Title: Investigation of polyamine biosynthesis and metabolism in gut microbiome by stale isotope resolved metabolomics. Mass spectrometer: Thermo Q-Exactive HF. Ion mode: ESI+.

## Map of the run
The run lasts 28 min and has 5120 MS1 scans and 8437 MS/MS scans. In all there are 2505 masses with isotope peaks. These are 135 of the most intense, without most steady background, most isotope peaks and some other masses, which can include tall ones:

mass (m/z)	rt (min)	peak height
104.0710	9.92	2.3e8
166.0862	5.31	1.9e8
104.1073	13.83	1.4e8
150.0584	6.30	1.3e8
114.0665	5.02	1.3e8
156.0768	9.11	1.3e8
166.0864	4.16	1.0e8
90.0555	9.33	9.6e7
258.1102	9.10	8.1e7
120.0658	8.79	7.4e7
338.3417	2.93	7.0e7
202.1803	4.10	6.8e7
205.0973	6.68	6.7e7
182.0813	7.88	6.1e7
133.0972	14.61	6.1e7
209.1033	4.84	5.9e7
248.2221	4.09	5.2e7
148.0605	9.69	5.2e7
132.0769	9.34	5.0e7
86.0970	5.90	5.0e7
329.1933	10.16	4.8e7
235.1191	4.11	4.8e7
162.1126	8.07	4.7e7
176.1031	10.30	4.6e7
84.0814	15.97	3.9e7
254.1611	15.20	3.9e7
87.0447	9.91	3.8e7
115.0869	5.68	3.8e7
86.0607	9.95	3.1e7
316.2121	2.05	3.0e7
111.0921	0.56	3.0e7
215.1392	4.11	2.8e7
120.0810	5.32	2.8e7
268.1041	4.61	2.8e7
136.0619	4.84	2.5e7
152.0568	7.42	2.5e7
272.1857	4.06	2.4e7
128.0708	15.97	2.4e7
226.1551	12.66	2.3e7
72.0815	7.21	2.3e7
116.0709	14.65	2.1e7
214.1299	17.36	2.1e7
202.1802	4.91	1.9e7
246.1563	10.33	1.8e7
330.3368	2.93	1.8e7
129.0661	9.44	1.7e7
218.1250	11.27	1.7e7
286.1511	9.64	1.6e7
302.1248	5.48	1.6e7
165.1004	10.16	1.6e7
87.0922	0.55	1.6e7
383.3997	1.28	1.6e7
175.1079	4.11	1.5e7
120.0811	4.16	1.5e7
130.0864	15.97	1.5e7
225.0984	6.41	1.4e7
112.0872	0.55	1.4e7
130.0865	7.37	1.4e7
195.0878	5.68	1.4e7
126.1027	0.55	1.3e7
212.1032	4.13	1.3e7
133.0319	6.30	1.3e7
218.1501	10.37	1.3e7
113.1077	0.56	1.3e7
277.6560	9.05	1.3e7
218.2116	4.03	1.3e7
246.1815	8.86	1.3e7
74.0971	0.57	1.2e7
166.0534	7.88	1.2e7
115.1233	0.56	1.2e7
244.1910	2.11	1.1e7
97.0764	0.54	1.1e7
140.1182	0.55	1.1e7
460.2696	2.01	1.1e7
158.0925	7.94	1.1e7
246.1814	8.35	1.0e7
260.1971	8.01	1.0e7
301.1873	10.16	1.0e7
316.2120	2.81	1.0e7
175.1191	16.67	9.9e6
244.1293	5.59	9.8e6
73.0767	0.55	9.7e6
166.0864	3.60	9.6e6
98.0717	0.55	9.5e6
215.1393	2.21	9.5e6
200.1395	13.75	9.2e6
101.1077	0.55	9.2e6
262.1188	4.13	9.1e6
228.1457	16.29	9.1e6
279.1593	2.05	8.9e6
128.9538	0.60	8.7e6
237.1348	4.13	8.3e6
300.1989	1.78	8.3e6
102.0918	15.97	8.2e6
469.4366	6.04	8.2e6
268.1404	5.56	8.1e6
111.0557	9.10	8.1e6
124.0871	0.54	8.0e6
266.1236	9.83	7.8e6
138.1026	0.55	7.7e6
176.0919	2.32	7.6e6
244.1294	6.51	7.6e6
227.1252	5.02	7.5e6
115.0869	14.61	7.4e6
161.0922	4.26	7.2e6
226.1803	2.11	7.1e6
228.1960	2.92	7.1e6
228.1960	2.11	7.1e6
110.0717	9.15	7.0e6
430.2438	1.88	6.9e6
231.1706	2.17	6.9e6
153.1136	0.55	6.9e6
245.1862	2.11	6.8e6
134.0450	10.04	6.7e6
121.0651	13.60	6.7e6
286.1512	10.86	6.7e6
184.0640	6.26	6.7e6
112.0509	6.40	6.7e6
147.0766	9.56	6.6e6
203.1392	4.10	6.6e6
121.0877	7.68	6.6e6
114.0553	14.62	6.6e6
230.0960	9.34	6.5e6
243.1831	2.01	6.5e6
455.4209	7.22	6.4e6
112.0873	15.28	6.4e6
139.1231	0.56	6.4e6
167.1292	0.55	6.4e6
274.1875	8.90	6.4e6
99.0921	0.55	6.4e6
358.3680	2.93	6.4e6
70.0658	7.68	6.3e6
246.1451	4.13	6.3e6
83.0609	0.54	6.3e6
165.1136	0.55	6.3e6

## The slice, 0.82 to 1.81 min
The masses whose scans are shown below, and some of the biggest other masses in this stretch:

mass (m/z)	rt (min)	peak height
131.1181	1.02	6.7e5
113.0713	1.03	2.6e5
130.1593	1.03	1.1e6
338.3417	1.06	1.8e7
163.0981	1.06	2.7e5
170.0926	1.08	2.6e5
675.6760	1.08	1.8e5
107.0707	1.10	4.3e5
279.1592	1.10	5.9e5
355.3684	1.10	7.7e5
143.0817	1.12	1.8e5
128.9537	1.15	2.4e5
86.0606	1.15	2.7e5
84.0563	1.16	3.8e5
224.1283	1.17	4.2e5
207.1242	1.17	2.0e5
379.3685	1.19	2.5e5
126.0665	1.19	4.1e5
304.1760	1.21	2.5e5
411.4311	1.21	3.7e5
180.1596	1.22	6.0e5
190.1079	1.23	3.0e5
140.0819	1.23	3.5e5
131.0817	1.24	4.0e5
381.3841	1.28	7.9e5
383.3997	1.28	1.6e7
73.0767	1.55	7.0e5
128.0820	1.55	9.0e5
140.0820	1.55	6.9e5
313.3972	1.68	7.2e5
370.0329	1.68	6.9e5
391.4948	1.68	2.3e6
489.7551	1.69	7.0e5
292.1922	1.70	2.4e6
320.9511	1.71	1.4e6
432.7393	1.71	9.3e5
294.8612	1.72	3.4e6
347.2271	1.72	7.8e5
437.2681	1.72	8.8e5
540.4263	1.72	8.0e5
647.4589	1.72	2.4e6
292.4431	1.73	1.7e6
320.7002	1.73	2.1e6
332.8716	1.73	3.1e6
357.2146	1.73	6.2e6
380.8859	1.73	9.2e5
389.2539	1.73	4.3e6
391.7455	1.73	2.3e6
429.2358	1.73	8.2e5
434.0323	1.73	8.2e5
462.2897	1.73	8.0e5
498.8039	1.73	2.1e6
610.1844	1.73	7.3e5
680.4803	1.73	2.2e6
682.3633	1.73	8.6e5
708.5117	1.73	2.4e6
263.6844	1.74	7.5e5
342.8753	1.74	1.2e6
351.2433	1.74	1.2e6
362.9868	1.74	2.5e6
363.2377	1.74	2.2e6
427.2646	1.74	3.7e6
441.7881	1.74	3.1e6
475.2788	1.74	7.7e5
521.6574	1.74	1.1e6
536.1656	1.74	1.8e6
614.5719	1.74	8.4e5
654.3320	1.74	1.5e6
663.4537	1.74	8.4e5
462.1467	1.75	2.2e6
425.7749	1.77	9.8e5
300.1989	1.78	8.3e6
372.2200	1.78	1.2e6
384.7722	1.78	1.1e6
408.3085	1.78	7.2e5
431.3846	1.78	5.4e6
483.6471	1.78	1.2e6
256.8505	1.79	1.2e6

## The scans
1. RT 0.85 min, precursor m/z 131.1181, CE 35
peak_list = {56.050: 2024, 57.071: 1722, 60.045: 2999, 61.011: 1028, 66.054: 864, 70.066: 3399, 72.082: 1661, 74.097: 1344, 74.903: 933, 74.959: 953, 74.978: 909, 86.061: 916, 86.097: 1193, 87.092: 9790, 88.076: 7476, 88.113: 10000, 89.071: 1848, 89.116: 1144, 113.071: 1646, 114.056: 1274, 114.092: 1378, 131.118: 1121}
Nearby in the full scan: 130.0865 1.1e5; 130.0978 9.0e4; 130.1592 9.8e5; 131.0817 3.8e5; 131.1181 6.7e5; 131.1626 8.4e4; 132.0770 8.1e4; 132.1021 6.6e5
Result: C6H15N2O+; most likely C6H14N2O as [M+H]+. No structure assigned.
Peaks:
- m/z 56.050 C3H6N+
- m/z 57.071 C4H9+
- m/z 60.045 C2H6NO+
- m/z 70.066 C4H8N+
- m/z 72.082 C4H10N+
- m/z 74.097 C4H12N+
- m/z 86.061 C4H8NO+
- m/z 86.097 C5H12N+
- m/z 87.092 C4H11N2+
- m/z 88.076 C4H10NO+
- m/z 88.113 C5H14N+
- m/z 89.071 C3H9N2O+
- m/z 114.092 C6H12NO+
- m/z 131.118 C6H15N2O+ (precursor)

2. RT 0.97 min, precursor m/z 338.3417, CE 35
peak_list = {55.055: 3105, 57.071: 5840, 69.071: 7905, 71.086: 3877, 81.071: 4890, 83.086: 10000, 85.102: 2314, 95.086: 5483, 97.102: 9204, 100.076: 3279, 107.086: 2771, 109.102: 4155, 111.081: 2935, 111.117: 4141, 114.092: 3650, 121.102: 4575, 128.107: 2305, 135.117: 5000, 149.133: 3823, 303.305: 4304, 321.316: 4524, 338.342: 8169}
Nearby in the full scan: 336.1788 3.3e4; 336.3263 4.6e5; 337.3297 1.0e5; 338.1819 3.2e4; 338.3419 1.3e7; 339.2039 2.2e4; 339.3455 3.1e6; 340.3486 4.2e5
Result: Ion formula C22H44NO+; adduct and structure open. May be an in-source fragment.
Peaks:
- m/z 55.055 C4H7+
- m/z 57.071 C4H9+
- m/z 69.071 C5H9+
- m/z 71.086 C5H11+
- m/z 81.071 C6H9+
- m/z 83.086 C6H11+
- m/z 85.102 C6H13+
- m/z 95.086 C7H11+
- m/z 97.102 C7H13+
- m/z 100.076 C5H10NO+
- m/z 107.086 C8H11+
- m/z 109.102 C8H13+
- m/z 111.081 C7H11O+
- m/z 111.117 C8H15+
- m/z 114.092 C6H12NO+
- m/z 121.102 C9H13+
- m/z 128.107 C7H14NO+
- m/z 135.117 C10H15+
- m/z 149.133 C11H17+
- m/z 303.305 C22H39+
- m/z 321.316 C22H41O+
- m/z 338.342 C22H44NO+ (precursor)

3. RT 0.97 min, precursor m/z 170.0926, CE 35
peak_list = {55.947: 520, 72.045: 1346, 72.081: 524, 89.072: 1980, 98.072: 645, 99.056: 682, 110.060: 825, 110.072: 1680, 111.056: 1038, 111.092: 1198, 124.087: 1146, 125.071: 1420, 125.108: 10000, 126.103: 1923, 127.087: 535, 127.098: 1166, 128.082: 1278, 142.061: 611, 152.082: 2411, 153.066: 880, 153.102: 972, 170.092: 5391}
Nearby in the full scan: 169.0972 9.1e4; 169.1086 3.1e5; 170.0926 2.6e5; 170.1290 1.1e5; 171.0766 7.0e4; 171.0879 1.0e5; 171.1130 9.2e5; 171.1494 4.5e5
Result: Ion formula C7H12N3O2+; adduct and structure open.
Peaks:
- m/z 72.045 C3H6NO+
- m/z 72.081 C4H10N+
- m/z 89.072 C3H9N2O+
- m/z 98.072 C4H8N3+
- m/z 99.056 C4H7N2O+
- m/z 110.060 C6H8NO+
- m/z 110.072 C5H8N3+
- m/z 111.056 C5H7N2O+
- m/z 111.092 C6H11N2+
- m/z 124.087 C6H10N3+
- m/z 125.071 C6H9N2O+
- m/z 126.103 C6H12N3+
- m/z 127.087 C6H11N2O+
- m/z 128.082 C5H10N3O+
- m/z 142.061 C5H8N3O2+
- m/z 152.082 C7H10N3O+
- m/z 153.066 C7H9N2O2+
- m/z 170.092 C7H12N3O2+ (precursor)

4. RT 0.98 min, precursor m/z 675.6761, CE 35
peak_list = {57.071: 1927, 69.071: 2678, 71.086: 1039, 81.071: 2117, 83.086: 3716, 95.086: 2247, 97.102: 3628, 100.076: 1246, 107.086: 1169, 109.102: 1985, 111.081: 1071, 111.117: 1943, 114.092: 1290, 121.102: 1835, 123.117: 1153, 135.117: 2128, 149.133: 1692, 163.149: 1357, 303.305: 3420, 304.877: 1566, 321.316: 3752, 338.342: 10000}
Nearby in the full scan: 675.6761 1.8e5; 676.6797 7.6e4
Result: Ion formula C44H87N2O2+; adduct and structure open. Likely class: Fatty Acyls.
Peaks:
- m/z 57.071 C4H9+
- m/z 69.071 C5H9+
- m/z 71.086 C5H11+
- m/z 81.071 C6H9+
- m/z 83.086 C6H11+
- m/z 95.086 C7H11+
- m/z 97.102 C7H13+
- m/z 100.076 C5H10NO+
- m/z 107.086 C8H11+
- m/z 109.102 C8H13+
- m/z 111.081 C7H11O+
- m/z 111.117 C8H15+
- m/z 114.092 C6H12NO+
- m/z 121.102 C9H13+
- m/z 123.117 C9H15+
- m/z 135.117 C10H15+
- m/z 149.133 C11H17+
- m/z 163.149 C12H19+
- m/z 303.305 C22H39+
- m/z 321.316 C22H41O+
- m/z 338.342 C22H44NO+

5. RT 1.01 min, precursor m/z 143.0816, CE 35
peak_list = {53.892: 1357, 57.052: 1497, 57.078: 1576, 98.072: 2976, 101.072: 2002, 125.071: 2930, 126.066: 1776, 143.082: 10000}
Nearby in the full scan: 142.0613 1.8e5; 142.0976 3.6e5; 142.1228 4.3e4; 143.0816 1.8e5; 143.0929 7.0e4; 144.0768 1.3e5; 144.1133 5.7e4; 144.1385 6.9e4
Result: Ion formula probably C6H11N2O2+.

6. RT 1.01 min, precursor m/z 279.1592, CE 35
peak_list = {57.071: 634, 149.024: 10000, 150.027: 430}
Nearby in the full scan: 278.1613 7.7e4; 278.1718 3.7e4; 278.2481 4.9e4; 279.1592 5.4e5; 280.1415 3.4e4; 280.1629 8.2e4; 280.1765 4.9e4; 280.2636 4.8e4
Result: C16H23O4+; most likely C16H22O4 as [M+H]+. No structure assigned. Likely class: Benzene and substituted derivatives.
Peaks:
- m/z 57.071 C4H9+
- m/z 149.024 C8H5O3+

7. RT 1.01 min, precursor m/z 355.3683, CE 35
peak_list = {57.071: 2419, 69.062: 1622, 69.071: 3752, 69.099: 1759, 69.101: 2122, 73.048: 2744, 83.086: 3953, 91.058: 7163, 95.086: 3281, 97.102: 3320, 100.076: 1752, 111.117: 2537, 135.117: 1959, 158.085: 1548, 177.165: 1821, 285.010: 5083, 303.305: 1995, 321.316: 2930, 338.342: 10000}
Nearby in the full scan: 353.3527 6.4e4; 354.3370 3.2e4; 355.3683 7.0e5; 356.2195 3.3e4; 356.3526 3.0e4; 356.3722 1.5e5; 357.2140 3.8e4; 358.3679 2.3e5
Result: C22H47N2O+; most likely C22H43NO as [M+NH4]+. No structure assigned.
Peaks:
- m/z 57.071 C4H9+
- m/z 69.071 C5H9+
- m/z 83.086 C6H11+
- m/z 95.086 C7H11+
- m/z 97.102 C7H13+
- m/z 100.076 C5H10NO+
- m/z 111.117 C8H15+
- m/z 135.117 C10H15+
- m/z 177.165 C13H21+
- m/z 338.342 C22H44NO+

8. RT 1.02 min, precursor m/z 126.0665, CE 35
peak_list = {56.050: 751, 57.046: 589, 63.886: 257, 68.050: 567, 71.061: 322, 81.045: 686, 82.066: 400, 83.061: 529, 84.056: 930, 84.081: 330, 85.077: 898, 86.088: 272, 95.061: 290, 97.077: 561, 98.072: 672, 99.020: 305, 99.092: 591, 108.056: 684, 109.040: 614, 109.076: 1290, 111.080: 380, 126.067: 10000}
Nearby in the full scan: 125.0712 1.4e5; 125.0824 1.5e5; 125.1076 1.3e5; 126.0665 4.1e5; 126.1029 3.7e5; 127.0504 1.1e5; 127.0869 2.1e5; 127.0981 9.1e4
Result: C5H8N3O+; most likely C5H7N3O as [M+H]+. No structure assigned.
Peaks:
- m/z 56.050 C3H6N+
- m/z 57.046 C2H5N2+
- m/z 68.050 C4H6N+
- m/z 71.061 C3H7N2+
- m/z 81.045 C4H5N2+
- m/z 83.061 C4H7N2+
- m/z 84.056 C3H6N3+
- m/z 98.072 C4H8N3+
- m/z 108.056 C5H6N3+
- m/z 109.040 C5H5N2O+
- m/z 126.067 C5H8N3O+ (precursor)
Possible structures for C5H7N3O [M+H]+ (probability):
- 1-(2-amino-1H-imidazol-5-yl)ethanone, CC(=O)c1cnc(N)[nH]1: 0.13
- N-(1H-imidazol-5-yl)acetamide, CC(=O)Nc1cnc[nH]1: 0.05
- other: 0.82

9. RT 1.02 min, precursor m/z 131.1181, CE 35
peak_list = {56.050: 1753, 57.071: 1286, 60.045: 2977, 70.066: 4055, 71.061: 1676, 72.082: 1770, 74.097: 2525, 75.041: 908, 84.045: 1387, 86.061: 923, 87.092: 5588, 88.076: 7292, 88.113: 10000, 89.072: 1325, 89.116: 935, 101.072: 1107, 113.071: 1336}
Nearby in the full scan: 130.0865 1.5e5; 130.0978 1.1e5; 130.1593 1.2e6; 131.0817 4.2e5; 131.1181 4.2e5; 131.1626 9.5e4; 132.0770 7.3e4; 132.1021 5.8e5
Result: C6H15N2O+; most likely C6H14N2O as [M+H]+. No structure assigned. The spectrum may be mixed.
Peaks:
- m/z 56.050 C3H6N+
- m/z 57.071 C4H9+
- m/z 60.045 C2H6NO+
- m/z 70.066 C4H8N+
- m/z 71.061 C3H7N2+
- m/z 72.082 C4H10N+
- m/z 74.097 C4H12N+
- m/z 86.061 C4H8NO+
- m/z 87.092 C4H11N2+
- m/z 88.076 C4H10NO+
- m/z 88.113 C5H14N+
- m/z 89.072 C3H9N2O+
- m/z 101.072 C4H9N2O+

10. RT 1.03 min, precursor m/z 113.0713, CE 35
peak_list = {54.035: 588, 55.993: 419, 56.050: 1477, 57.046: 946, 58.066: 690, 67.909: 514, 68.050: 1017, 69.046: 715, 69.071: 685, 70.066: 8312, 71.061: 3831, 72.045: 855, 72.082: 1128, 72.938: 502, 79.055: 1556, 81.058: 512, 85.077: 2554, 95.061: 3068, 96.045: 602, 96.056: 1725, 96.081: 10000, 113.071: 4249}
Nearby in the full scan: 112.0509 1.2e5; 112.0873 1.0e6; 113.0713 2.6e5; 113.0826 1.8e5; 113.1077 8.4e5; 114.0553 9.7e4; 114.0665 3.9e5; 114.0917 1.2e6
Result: Ion formula C5H9N2O+; adduct and structure open. The spectrum may be mixed.
Peaks:
- m/z 54.035 C3H4N+
- m/z 56.050 C3H6N+
- m/z 57.046 C2H5N2+
- m/z 58.066 C3H8N+
- m/z 68.050 C4H6N+
- m/z 69.046 C3H5N2+
- m/z 70.066 C4H8N+
- m/z 71.061 C3H7N2+
- m/z 72.045 C3H6NO+
- m/z 85.077 C4H9N2+
- m/z 95.061 C5H7N2+
- m/z 96.045 C5H6NO+
- m/z 113.071 C5H9N2O+ (precursor)

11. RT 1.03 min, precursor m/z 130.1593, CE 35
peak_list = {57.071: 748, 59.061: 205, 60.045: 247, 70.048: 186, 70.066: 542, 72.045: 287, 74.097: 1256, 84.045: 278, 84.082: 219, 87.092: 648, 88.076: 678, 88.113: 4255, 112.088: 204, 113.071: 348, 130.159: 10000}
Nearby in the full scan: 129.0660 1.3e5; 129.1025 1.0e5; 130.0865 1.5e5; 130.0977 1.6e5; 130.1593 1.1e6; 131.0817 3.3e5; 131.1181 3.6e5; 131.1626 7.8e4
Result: Ion formula probably C8H20N+. This spectrum alone may not be enough to confirm it.
Peaks:
- m/z 57.071 C4H9+
- m/z 74.097 C4H12N+
- m/z 88.113 C5H14N+
- m/z 130.159 C8H20N+ (precursor)

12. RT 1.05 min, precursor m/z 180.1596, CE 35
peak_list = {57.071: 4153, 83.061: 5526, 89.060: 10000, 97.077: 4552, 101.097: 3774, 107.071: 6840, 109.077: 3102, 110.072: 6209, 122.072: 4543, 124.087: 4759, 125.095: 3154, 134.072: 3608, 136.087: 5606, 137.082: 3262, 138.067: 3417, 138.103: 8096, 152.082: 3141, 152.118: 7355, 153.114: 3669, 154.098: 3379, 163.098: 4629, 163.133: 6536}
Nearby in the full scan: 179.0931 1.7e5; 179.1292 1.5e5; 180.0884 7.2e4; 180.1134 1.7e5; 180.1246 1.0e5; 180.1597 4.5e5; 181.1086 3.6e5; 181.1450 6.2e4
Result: Ion formula probably C8H22NO3+.

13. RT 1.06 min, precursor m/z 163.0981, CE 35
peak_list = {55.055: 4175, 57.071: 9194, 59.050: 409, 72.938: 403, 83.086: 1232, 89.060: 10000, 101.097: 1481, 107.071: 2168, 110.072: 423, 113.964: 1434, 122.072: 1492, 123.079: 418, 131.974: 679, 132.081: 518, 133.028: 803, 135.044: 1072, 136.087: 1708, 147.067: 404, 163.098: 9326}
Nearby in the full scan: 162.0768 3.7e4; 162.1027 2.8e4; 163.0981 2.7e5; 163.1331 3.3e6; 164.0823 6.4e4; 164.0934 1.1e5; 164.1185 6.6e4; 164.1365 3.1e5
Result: Ion formula probably C8H11N4+. This spectrum alone may not be enough to confirm it. The spectrum may be mixed.

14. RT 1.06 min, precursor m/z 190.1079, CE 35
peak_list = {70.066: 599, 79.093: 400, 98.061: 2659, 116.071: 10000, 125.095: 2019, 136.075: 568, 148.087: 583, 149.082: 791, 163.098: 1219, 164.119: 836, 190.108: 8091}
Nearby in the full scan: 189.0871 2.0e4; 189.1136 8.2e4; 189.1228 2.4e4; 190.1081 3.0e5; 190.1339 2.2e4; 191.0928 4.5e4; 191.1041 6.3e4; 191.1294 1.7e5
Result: Ion formula C8H16NO4+; adduct and structure open. A better scan would help confirm this.
Peaks:
- m/z 70.066 C4H8N+
- m/z 98.061 C5H8NO+
- m/z 116.071 C5H10NO2+
- m/z 163.098 C7H15O4+
- m/z 190.108 C8H16NO4+ (precursor)

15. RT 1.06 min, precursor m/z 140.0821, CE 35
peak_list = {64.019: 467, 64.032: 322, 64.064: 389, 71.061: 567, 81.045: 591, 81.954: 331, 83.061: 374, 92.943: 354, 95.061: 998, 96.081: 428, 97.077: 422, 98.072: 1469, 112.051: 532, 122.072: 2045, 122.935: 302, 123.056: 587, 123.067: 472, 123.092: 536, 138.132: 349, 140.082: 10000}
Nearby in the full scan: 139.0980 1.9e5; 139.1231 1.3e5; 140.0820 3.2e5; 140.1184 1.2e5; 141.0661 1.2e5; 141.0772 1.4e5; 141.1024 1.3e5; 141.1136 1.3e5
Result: C6H10N3O+; most likely C6H9N3O as [M+H]+. No structure assigned.
Peaks:
- m/z 64.019 C4H2N+
- m/z 71.061 C3H7N2+
- m/z 81.045 C4H5N2+
- m/z 83.061 C4H7N2+
- m/z 95.061 C5H7N2+
- m/z 97.077 C5H9N2+
- m/z 98.072 C4H8N3+
- m/z 112.051 C4H6N3O+
- m/z 122.072 C6H8N3+
- m/z 123.056 C6H7N2O+
- m/z 140.082 C6H10N3O+ (precursor)
Possible structures for C6H9N3O [M+H]+ (probability):
- 4-Amino-5-hydroxymethyl-2-methylpyrimidine, Cc1ncc(CO)c(=N)[nH]1: 0.32
- histidinal, NC(C=O)Cc1c[nH]cn1: 0.05
- other: 0.63

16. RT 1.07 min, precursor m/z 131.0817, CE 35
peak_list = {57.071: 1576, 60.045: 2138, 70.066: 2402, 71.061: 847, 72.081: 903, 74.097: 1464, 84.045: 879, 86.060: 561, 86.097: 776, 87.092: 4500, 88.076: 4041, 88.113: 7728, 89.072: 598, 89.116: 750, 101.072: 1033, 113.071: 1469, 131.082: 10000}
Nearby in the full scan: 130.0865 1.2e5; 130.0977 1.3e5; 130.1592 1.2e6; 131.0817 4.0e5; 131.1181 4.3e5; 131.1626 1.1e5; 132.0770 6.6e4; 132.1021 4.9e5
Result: C5H11N2O2+; most likely C5H10N2O2 as [M+H]+. No structure assigned. The spectrum may be mixed.
Peaks:
- m/z 57.071 C4H9+
- m/z 60.045 C2H6NO+
- m/z 70.066 C4H8N+
- m/z 71.061 C3H7N2+
- m/z 72.081 C4H10N+
- m/z 84.045 C4H6NO+
- m/z 86.060 C4H8NO+
- m/z 87.092 C4H11N2+
- m/z 88.076 C4H10NO+
- m/z 89.072 C3H9N2O+
- m/z 101.072 C4H9N2O+
- m/z 113.071 C5H9N2O+
- m/z 131.082 C5H11N2O2+ (precursor)
Possible structures for C5H10N2O2 [M+H]+ (probability):
- 4-(hydroxymethyl)-5-methylimidazolidin-2-one, CC1NC(=O)NC1CO: 0.16
- 4-hydroxy-1-methyl-1,3-diazinan-2-one, CN1CCC(O)NC1=O: 0.11
- other: 0.73

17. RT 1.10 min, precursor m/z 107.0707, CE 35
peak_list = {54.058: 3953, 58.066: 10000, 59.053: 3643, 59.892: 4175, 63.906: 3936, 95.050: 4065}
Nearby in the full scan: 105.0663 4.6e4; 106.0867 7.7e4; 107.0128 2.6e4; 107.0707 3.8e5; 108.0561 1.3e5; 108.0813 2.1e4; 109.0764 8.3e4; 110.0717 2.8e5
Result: Ion formula probably C4H11O3+. May be an in-source fragment. Much of the strong signal is not assigned to this ion.

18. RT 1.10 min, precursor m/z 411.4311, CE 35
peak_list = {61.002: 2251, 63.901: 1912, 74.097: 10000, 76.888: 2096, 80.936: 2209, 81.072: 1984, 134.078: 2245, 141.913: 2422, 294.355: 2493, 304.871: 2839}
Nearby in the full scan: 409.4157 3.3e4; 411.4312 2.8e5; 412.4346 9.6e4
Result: By mass alone: 74.097 C4H12N+. Formula candidates: C26H55N2O+ 0.15.

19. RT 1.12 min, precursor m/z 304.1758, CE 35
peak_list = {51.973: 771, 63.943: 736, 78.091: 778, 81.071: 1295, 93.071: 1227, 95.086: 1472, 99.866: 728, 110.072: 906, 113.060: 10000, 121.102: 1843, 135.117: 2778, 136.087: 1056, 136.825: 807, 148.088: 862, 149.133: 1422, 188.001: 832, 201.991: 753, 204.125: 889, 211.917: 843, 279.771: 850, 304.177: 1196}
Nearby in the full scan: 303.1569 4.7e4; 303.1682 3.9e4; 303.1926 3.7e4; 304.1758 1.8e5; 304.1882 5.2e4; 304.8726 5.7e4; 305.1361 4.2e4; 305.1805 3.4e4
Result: [M+NH4]+ of C14H22O6; best candidate, uncertain: C=C(C)C(=O)OCCOCCOCCOC(=O)C(=C)C. A better scan would help confirm this.
Peaks:
- m/z 81.071 C6H9+
- m/z 93.071 C7H9+
- m/z 95.086 C7H11+
- m/z 113.060 C6H9O2+
- m/z 121.102 C9H13+
- m/z 135.117 C10H15+
- m/z 149.133 C11H17+
- m/z 304.177 C14H26NO6+ (precursor)
Possible structures for C14H22O6 [M+NH4]+ (probability):
- C=C(C)C(=O)OCCOCCOCCOC(=O)C(=C)C: 0.62
- other: 0.38

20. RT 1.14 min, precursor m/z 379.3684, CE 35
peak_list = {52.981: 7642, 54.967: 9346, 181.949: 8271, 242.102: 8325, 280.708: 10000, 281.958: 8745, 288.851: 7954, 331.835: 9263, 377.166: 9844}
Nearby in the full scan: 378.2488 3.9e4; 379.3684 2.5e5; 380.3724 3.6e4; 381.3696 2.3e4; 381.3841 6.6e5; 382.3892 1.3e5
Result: Ion formula C24H47N2O+; adduct and structure open. Another ion of the same compound would help confirm this. Much of the strong signal is not assigned to this ion.

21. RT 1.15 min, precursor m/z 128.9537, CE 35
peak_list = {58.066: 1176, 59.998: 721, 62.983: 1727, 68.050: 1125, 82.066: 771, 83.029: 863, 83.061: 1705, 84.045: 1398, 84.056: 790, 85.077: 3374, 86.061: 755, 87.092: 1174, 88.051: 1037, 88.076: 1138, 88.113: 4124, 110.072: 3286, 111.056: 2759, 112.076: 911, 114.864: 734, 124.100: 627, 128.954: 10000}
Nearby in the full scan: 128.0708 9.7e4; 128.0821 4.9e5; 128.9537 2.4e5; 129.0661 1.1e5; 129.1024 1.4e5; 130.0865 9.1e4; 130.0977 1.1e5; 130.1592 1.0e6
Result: Not annotated. The spectrum may be mixed.

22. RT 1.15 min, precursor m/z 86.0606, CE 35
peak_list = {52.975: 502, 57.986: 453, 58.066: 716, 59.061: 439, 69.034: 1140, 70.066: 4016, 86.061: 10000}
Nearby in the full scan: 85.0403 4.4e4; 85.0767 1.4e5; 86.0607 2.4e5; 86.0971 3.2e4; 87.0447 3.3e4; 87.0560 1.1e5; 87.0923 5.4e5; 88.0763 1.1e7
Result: C4H8NO+; most likely C4H7NO as [M+H]+. No structure assigned.

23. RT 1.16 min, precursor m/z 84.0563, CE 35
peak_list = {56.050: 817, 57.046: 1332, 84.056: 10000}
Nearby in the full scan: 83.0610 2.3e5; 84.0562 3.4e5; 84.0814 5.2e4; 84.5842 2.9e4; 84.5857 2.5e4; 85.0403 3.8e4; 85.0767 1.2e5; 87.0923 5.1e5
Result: C3H6N3+; most likely C3H5N3 as [M+H]+. No structure assigned.
Peaks:
- m/z 57.046 C2H5N2+
- m/z 84.056 C3H6N3+ (precursor)

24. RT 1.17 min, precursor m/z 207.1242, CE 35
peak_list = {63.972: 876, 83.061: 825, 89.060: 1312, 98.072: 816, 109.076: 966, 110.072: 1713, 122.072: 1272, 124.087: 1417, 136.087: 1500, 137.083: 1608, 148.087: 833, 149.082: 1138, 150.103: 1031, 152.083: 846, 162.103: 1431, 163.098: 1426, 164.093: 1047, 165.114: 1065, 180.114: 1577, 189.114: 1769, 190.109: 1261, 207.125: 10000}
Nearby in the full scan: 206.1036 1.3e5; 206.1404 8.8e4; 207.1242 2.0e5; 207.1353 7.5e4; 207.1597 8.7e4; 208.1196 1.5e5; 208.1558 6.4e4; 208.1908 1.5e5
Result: Ion formula probably C10H15N4O+. The spectrum may be mixed.
Peaks:
- m/z 83.061 C4H7N2+
- m/z 98.072 C4H8N3+
- m/z 109.076 C6H9N2+
- m/z 110.072 C5H8N3+
- m/z 122.072 C6H8N3+
- m/z 124.087 C6H10N3+
- m/z 136.087 C7H10N3+
- m/z 137.083 C6H9N4+
- m/z 148.087 C8H10N3+
- m/z 149.082 C7H9N4+
- m/z 150.103 C8H12N3+
- m/z 152.083 C7H10N3O+
- m/z 162.103 C9H12N3+
- m/z 163.098 C8H11N4+
- m/z 165.114 C8H13N4+
- m/z 180.114 C9H14N3O+
- m/z 189.114 C10H13N4+
- m/z 207.125 C10H15N4O+ (precursor)

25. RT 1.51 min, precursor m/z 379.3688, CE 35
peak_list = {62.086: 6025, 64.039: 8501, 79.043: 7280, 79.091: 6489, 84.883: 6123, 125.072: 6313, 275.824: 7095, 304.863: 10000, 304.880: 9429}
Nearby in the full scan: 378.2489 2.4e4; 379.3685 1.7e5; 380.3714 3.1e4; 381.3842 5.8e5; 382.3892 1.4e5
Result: Ion formula C24H47N2O+; adduct and structure open. Another ion of the same compound would help confirm this. Much of the strong signal is not assigned to this ion.

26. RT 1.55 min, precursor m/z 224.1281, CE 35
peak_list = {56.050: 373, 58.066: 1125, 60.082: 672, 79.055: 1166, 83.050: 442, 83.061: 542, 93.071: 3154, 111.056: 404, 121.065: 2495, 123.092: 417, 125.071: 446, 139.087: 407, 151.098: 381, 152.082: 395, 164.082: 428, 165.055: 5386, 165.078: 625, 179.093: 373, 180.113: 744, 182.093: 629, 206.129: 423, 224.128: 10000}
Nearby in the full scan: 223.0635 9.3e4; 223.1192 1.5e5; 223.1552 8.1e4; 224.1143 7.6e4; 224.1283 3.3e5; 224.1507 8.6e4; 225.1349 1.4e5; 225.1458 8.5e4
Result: Ion formula C12H18NO3+; adduct and structure open.
Peaks:
- m/z 56.050 C3H6N+
- m/z 58.066 C3H8N+
- m/z 60.082 C3H10N+
- m/z 79.055 C6H7+
- m/z 93.071 C7H9+
- m/z 121.065 C8H9O+
- m/z 165.055 C9H9O3+
- m/z 224.128 C12H18NO3+ (precursor)

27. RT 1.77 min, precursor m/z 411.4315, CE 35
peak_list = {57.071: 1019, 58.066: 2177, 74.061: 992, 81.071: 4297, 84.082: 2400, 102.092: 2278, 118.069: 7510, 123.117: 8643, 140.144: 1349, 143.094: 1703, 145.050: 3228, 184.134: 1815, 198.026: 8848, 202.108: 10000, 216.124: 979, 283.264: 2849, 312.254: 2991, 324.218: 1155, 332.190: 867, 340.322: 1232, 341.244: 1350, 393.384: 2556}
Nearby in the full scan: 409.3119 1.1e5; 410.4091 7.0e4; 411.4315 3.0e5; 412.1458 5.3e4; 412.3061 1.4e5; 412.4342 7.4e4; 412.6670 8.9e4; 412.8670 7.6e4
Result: By mass alone: 140.144 C9H18N+, 123.117 C9H15+, 102.092 C5H12NO+, 84.082 C5H10N+, 81.071 C6H9+, 74.061 C3H8NO+. Commonly read as 84.082 (lysine or pipecolate immonium), though other structures fit.

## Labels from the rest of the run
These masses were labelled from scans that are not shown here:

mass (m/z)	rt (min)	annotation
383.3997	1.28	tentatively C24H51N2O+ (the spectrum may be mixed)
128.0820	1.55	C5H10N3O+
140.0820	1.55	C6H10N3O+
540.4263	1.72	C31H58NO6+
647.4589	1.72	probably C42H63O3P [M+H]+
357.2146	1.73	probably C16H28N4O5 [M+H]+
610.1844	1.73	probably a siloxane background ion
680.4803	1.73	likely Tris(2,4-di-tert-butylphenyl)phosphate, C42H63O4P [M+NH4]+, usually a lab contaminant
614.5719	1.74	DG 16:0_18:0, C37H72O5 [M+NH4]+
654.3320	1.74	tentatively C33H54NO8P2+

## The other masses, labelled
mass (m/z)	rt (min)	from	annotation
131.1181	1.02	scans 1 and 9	probably C6H14N2O [M+H]+
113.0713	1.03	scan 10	C5H9N2O+ (the spectrum may be mixed)
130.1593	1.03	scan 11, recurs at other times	tentatively C8H20N+ (perhaps background, or a peak's tail)
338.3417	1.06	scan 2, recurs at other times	C22H44NO+ (perhaps background, or a peak's tail)
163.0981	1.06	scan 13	tentatively C8H11N4+ (the spectrum may be mixed)
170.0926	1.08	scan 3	C7H12N3O2+
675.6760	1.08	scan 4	C44H87N2O2+
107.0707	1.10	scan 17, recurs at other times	tentatively C4H11O3+ (the spectrum may be mixed) (perhaps background, or a peak's tail)
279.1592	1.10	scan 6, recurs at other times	probably C16H22O4 [M+H]+ (perhaps background, or a peak's tail)
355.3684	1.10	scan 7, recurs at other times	probably C22H43NO [M+NH4]+ (perhaps background, or a peak's tail)
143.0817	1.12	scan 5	tentatively C6H11N2O2+
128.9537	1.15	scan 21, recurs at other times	not assigned (perhaps background, or a peak's tail)
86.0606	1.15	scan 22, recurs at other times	probably C4H7NO [M+H]+ (perhaps background, or a peak's tail)
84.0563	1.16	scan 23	probably C3H5N3 [M+H]+
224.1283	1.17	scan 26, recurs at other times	C12H18NO3+ (perhaps background, or a peak's tail)
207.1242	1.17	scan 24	tentatively C10H15N4O+ (the spectrum may be mixed)
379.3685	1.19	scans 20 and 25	probably C24H47N2O+ (the spectrum may be mixed)
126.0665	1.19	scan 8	probably C5H7N3O [M+H]+
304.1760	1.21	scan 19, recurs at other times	tentatively C=C(C)C(=O)OCCOCCOCCOC(=O)C(=C)C, C14H22O6 [M+NH4]+, usually a lab contaminant (perhaps background, or a peak's tail)
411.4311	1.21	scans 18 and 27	not assigned
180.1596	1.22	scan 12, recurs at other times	tentatively C8H22NO3+ (perhaps background, or a peak's tail)
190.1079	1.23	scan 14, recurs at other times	probably C8H16NO4+ (perhaps background, or a peak's tail)
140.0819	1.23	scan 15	probably C6H9N3O [M+H]+
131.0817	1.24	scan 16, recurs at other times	probably C5H10N2O2 [M+H]+ (the spectrum may be mixed) (perhaps background, or a peak's tail)
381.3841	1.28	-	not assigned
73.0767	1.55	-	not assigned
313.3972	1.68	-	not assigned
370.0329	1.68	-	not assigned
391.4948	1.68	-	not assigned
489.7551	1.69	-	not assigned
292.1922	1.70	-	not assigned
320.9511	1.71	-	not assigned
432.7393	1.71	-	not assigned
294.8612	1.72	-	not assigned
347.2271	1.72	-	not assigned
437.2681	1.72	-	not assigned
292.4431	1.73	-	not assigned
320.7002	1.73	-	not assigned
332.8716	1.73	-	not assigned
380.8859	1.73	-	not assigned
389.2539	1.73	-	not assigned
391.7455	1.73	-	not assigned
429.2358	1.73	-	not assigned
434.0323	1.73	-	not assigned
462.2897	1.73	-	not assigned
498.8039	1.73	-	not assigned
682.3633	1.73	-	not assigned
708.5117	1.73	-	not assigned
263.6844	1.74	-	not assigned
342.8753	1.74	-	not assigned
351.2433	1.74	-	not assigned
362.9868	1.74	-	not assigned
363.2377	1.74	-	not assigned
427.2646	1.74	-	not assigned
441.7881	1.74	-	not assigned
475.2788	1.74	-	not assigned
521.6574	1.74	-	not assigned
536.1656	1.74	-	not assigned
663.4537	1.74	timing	probably [M+H]+ of the molecule that gives 680.4803 (likely Tris(2,4-di-tert-butylphenyl)phosphate), usually a lab contaminant
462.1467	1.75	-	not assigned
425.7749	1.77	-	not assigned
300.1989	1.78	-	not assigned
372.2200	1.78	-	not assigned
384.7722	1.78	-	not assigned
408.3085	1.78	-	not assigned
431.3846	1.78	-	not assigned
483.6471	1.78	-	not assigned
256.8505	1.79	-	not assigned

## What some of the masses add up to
- At 1.73 min, 2 masses probably come from one molecule, likely Tris(2,4-di-tert-butylphenyl)phosphate (C42H63O4P), usually a lab contaminant: 680.4803 [M+NH4]+ and 663.4537 [M+H]+.